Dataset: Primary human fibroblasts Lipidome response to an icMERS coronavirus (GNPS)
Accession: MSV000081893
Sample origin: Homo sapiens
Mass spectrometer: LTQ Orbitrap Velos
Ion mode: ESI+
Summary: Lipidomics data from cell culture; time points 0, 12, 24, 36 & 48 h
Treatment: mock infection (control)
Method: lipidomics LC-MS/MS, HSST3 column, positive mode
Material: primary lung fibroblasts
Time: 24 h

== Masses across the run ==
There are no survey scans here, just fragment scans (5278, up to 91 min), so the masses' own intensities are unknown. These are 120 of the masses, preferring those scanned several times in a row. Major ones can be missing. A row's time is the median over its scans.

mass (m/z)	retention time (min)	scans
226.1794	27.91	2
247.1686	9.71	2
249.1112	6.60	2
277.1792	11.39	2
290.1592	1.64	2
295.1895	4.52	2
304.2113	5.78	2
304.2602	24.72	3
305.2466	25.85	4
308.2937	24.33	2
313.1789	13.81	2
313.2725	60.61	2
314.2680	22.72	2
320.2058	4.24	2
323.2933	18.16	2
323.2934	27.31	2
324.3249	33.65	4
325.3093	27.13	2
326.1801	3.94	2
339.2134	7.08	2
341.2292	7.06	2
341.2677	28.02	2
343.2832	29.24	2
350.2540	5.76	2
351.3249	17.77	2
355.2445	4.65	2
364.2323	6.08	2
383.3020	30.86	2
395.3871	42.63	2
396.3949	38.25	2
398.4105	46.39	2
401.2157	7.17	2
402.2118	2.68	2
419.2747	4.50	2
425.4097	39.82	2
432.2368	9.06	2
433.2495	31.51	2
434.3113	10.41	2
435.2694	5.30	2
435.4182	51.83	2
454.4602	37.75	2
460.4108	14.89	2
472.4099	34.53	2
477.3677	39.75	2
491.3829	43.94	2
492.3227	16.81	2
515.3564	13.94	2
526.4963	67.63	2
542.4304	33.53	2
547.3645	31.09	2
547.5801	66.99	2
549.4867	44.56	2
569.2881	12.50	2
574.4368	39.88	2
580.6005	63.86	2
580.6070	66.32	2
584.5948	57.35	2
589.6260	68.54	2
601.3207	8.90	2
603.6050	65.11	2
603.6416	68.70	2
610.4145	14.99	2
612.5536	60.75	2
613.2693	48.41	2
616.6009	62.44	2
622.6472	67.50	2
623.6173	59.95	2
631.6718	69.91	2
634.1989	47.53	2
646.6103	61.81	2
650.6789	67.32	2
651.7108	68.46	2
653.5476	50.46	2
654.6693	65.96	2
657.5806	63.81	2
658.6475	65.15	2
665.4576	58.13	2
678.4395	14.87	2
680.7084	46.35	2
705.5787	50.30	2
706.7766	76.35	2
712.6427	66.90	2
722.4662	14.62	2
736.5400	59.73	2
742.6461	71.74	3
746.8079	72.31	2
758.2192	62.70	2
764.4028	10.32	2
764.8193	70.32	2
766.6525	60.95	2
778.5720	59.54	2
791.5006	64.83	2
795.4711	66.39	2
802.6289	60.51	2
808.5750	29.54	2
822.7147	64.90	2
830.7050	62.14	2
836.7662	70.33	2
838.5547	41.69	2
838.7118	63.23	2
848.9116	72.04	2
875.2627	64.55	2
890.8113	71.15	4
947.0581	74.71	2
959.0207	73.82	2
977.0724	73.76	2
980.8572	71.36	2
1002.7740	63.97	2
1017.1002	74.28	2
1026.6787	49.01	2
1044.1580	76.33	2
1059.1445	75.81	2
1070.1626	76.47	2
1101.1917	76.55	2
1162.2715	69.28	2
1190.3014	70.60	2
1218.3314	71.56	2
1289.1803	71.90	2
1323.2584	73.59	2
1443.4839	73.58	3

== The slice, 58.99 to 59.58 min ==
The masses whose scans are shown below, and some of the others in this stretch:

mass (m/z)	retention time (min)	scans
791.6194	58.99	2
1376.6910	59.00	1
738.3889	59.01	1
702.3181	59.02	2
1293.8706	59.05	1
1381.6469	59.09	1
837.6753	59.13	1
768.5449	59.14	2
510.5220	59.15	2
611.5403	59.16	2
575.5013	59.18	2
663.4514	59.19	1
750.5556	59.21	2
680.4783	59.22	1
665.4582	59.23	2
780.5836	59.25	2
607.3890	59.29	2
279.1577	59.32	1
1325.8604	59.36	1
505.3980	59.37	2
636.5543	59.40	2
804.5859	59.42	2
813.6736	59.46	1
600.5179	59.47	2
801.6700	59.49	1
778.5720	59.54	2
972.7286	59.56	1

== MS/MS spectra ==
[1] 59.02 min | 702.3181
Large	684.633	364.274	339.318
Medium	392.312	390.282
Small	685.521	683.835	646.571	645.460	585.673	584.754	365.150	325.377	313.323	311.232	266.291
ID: Formula candidates: C39H45FN3O8+, score 0.81. The first would be C39H44FN3O8 as [M+H]+. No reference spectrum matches.

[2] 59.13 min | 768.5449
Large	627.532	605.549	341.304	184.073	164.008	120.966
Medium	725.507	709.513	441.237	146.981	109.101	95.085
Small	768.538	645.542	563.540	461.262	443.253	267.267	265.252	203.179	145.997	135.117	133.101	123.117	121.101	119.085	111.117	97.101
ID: Ion formula probably C41H80NNaO8P+. This scan alone may not settle the call. Estimated probability 0.72.
Peak assignments:
- 95.085 = C7H11+
- 97.101 = C7H13+
- 109.101 = C8H13+
- 145.997 = C2H6NNaO3P+
- 146.981 = C2H5NaO4P+
- 164.008 = C2H8NNaO4P+
- 265.252 = C18H33O+
- 341.304 = C21H41O3+
- 441.237 = C21H39NaO6P+
- 563.540 = C37H71O3+
- 627.532 = C39H72NaO4+ (loss of C2H8NO4P)
- 725.507 = C39H75NaO8P+ (loss of C2H5N)

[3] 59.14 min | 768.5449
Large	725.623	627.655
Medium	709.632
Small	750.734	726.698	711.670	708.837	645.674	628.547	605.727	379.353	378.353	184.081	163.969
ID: Ion formula probably C41H80NNaO8P+. This scan alone may not settle the call. Some main peaks are unassigned, so the spectrum may be mixed.

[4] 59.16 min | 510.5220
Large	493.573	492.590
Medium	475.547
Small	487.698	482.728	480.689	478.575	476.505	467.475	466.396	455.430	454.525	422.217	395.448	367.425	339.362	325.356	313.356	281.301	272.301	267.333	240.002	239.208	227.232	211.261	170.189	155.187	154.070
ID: Ion formula probably C33H68NO2+.

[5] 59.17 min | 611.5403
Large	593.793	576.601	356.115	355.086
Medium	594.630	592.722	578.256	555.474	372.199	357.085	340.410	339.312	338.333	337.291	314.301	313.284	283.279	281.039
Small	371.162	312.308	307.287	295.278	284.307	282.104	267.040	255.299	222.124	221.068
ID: Likely siloxane background ion. This scan alone may not settle the call. Estimated probability 0.93.

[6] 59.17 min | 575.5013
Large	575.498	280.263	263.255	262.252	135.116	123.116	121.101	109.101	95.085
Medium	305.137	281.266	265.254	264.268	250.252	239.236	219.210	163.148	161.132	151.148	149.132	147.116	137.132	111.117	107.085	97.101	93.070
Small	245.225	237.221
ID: Fragments with one fitting formula: 163.148 C12H19+, 161.132 C12H17+, 151.148 C11H19+, 149.132 C11H17+, 147.116 C11H15+, 137.132 C10H17+, 135.116 C10H15+, 123.116 C9H15+, 121.101 C9H13+, 111.117 C8H15+, 109.101 C8H13+, 107.085 C8H11+, 97.101 C7H13+, 95.085 C7H11+, 93.070 C7H9+. Formula: undetermined. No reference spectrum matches.

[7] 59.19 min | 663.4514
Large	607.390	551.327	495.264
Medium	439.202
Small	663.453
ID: Likely Tris(2,4-di-tert-butylphenyl)phosphate, CC(C)(C)c1ccc(OP(=O)(Oc2ccc(C(C)(C)C)cc2C(C)(C)C)Oc2ccc(C(C)(C)C)cc2C(C)(C)C)c(C(C)(C)C)c1 or a close isomer (C42H63O4P, [M+H]+). Estimated probability 0.75. Class: Organic phosphoric acids and derivatives.
Peak assignments:
- 439.202 = C26H32O4P+
- 495.264 = C30H40O4P+ (loss of C12H24)
- 551.327 = C34H48O4P+ (loss of C8H16)
- 607.390 = C38H56O4P+ (loss of C4H8)
- 663.453 = precursor
Possible structures for C42H63O4P [M+H]+ (probability):
- Tris(2,4-di-tert-butylphenyl)phosphate, CC(C)(C)c1ccc(OP(=O)(Oc2ccc(C(C)(C)C)cc2C(C)(C)C)Oc2ccc(C(C)(C)C)cc2C(C)(C)C)c(C(C)(C)C)c1 (0.40)
- tris(3,5-ditert-butylphenyl) phosphate, CC(C)(C)c1cc(OP(=O)(Oc2cc(C(C)(C)C)cc(C(C)(C)C)c2)Oc2cc(C(C)(C)C)cc(C(C)(C)C)c2)cc(C(C)(C)C)c1 (0.04)
- other (0.56)

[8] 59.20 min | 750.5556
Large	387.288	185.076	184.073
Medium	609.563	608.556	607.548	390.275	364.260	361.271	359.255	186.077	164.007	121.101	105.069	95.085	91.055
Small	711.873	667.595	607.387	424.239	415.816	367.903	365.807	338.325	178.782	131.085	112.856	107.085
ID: Fragments with one fitting formula: 121.101 C9H13+, 105.069 C8H9+, 95.085 C7H11+, 91.055 C7H7+. Formula: undetermined. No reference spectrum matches.

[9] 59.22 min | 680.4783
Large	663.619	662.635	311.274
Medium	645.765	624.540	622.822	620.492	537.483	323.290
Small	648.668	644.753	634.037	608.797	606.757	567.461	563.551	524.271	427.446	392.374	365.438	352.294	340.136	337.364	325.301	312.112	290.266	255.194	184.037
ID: Ion formula probably C42H67NO4P+. Another ion of the same compound would help confirm this. Estimated probability 0.87.
Peak assignments:
- 311.274 = C23H35+

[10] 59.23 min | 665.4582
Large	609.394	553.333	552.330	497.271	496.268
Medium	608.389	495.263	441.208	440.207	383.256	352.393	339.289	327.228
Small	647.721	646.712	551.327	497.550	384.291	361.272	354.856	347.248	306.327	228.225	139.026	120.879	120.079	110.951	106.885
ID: Ion formula probably C42H64O4P+. What was isolated is the M+2 isotope of that ion.

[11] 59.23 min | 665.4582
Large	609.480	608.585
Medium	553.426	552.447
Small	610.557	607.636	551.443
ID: The ion is C42H64O4P+. What was isolated is the M+2 isotope of that ion.

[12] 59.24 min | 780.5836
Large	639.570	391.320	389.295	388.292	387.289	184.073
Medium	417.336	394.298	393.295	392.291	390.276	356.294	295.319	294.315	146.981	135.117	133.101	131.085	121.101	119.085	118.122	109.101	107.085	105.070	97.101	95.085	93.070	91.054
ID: Fragments with one fitting formula: 135.117 C10H15+, 133.101 C10H13+, 131.085 C10H11+, 121.101 C9H13+, 119.085 C9H11+, 118.122 C6H16NO+, 109.101 C8H13+, 107.085 C8H11+, 105.070 C8H9+, 97.101 C7H13+, 95.085 C7H11+, 93.070 C7H9+, 91.054 C7H7+. Formula: undetermined. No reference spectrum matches.

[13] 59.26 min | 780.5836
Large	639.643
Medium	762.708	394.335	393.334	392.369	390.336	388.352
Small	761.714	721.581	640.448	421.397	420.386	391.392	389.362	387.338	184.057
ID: Ion formula probably C45H83NO7P+. This scan alone may not settle the call. Some main peaks are unassigned, so the spectrum may be mixed.

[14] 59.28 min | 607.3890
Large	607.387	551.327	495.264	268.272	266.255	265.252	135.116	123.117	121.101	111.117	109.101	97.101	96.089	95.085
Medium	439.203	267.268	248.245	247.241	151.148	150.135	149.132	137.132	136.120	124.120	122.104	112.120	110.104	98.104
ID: C38H56O4P+; most likely C38H55O4P as [M+H]+. No structure assigned. Estimated probability 0.79.
Peak assignments:
- 95.085 = C7H11+
- 97.101 = C7H13+
- 109.101 = C8H13+
- 111.117 = C8H15+
- 121.101 = C9H13+
- 123.117 = C9H15+
- 135.116 = C10H15+
- 137.132 = C10H17+
- 149.132 = C11H17+
- 151.148 = C11H19+
- 247.241 = C18H31+
- 265.252 = C18H33O+
- 267.268 = C18H35O+
- 439.203 = C26H32O4P+ (loss of C12H24)
- 495.264 = C30H40O4P+ (loss of C8H16)
- 551.327 = C34H48O4P+ (loss of C4H8)
- 607.387 = precursor
Possible structures for C38H55O4P [M+H]+ (probability):
- CC(C)(C)c1ccc(OP(=O)(Oc2ccc(C(C)(C)C)cc2C(C)(C)C)Oc2ccc(C(C)(C)C)cc2C(C)(C)C)cc1 (in silico) (0.15)
- (2-tert-butylphenyl) bis(2,4-ditert-butylphenyl) phosphate, CC(C)(C)c1ccc(OP(=O)(Oc2ccccc2C(C)(C)C)Oc2ccc(C(C)(C)C)cc2C(C)(C)C)c(C(C)(C)C)c1 (0.06)
- other (0.79)

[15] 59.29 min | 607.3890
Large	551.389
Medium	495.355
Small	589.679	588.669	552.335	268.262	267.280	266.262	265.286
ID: Ion formula probably C38H56O4P+. This scan alone may not settle the call. Some main peaks are unassigned, so the spectrum may be mixed.

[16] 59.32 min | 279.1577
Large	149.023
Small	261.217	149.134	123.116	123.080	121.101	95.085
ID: [M+H]+ of C16H22O4; a weak lead is Dibutyl phthalate, CCCCOC(=O)c1ccccc1C(=O)OCCCC or something close to it. Estimated probability 0.52. Class: Benzene and substituted derivatives.
Peak assignments:
- 149.023 = C8H5O3+ (loss of C8H18O)

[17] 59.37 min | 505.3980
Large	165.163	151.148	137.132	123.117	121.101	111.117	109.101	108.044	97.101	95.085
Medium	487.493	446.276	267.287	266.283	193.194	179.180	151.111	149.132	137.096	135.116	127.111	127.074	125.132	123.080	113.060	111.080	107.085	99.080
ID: Formula candidates: C30H53N2O4+, score 0.73. The first would be C30H52N2O4 as [M+H]+. Assuming C30H53N2O4+: assigned ions: 266.283 C18H36N+, 193.194 C14H25+, 165.163 C12H21+, 151.148 C11H19+, 151.111 C10H15O+, 149.132 C11H17+, 137.132 C10H17+, 137.096 C9H13O+, 135.116 C10H15+, 127.111 C8H15O+, 127.074 C7H11O2+, 125.132 C9H17+, 123.117 C9H15+, 123.080 C8H11O+, 121.101 C9H13+, 113.060 C6H9O2+, 111.117 C8H15+, 111.080 C7H11O+, 109.101 C8H13+, 108.044 C6H6NO+, 107.085 C8H11+, 99.080 C6H11O+, 97.101 C7H13+, 95.085 C7H11+. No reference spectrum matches.

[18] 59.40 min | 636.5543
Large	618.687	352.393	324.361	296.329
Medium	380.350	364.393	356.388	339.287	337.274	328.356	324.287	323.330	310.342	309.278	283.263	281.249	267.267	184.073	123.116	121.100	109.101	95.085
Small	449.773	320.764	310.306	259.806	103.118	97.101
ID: Ion formula probably C39H74NO5+. Estimated probability 0.54.
Peak assignments:
- 95.085 = C7H11+
- 97.101 = C7H13+
- 109.101 = C8H13+
- 121.100 = C9H13+
- 123.116 = C9H15+
- 267.267 = C18H35O+
- 283.263 = C18H35O2+
- 296.329 = C20H42N+
- 309.278 = C20H37O2+
- 323.330 = C22H43O+
- 324.287 = C20H38NO2+
- 324.361 = C22H46N+
- 328.356 = C21H46NO+
- 337.274 = C21H37O3+
- 339.287 = C21H39O3+
- 352.393 = C24H50N+
- 356.388 = C23H50NO+
- 364.393 = C25H50N+
- 380.350 = C24H46NO2+

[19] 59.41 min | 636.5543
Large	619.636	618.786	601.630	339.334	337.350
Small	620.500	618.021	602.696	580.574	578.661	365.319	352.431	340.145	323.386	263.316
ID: The ion is C39H74NO5+. This scan alone may not settle the call. Some main peaks are unassigned, so the spectrum may be mixed.

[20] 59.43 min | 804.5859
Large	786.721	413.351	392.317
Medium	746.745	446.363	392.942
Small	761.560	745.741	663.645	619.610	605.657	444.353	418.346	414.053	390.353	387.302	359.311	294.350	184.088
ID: The ion is C47H83NO7P+. Estimated probability 0.96. Class: Glycerophospholipids. This scan alone may not settle the call.
Peak assignments:
- 392.317 = C24H42NO3+
- 446.363 = C28H48NO3+

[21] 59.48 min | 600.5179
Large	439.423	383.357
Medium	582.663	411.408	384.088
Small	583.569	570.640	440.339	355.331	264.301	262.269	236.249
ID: The ion is C35H70NO6+. This scan alone may not settle the call.

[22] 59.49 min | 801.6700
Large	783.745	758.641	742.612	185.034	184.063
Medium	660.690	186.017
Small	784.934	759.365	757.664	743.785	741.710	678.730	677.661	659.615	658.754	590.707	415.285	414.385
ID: Ion formula probably C46H92N2O6P+. What was isolated is the M+2 isotope of that ion. Estimated probability 0.52.

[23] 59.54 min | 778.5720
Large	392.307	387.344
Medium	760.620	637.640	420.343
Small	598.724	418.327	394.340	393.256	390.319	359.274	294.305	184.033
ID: The ion is C45H81NO7P+. Estimated probability 0.98. Class: Glycerophospholipids. This scan alone may not settle the call.
Peak assignments:
- 387.344 = C23H47O4+

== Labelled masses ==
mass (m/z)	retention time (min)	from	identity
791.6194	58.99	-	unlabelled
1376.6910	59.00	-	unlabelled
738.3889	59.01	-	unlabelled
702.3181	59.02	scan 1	unlabelled
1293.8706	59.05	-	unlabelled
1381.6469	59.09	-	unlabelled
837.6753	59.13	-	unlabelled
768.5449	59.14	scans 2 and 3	tentatively C41H80NNaO8P+
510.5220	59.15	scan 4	tentatively C33H68NO2+
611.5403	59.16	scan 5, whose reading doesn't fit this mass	unlabelled
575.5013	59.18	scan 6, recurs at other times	unlabelled (perhaps background, or a peak's tail)
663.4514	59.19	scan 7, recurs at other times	likely Tris(2,4-di-tert-butylphenyl)phosphate or an isomer, C42H63O4P [M+H]+, usually a lab contaminant (perhaps background, or a peak's tail)
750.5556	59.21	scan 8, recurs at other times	unlabelled (perhaps background, or a peak's tail)
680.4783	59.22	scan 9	tentatively C42H67NO4P+
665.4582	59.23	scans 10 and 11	perhaps an isotope peak of C42H64O4P+
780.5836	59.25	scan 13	tentatively C45H83NO7P+ (the spectrum may be mixed)
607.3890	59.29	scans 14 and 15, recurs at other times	probably C38H55O4P [M+H]+ (perhaps background, or a peak's tail)
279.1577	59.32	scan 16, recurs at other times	tentatively Dibutyl phthalate or an isomer, C16H22O4 [M+H]+, usually a lab contaminant (perhaps background, or a peak's tail)
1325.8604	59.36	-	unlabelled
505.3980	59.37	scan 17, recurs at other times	unlabelled (perhaps background, or a peak's tail)
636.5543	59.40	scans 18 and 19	tentatively C39H74NO5+
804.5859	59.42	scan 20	probably C47H83NO7P+
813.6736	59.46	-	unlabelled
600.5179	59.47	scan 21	probably C35H70NO6+
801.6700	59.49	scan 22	perhaps an isotope peak of C46H92N2O6P+
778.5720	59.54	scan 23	probably C45H81NO7P+
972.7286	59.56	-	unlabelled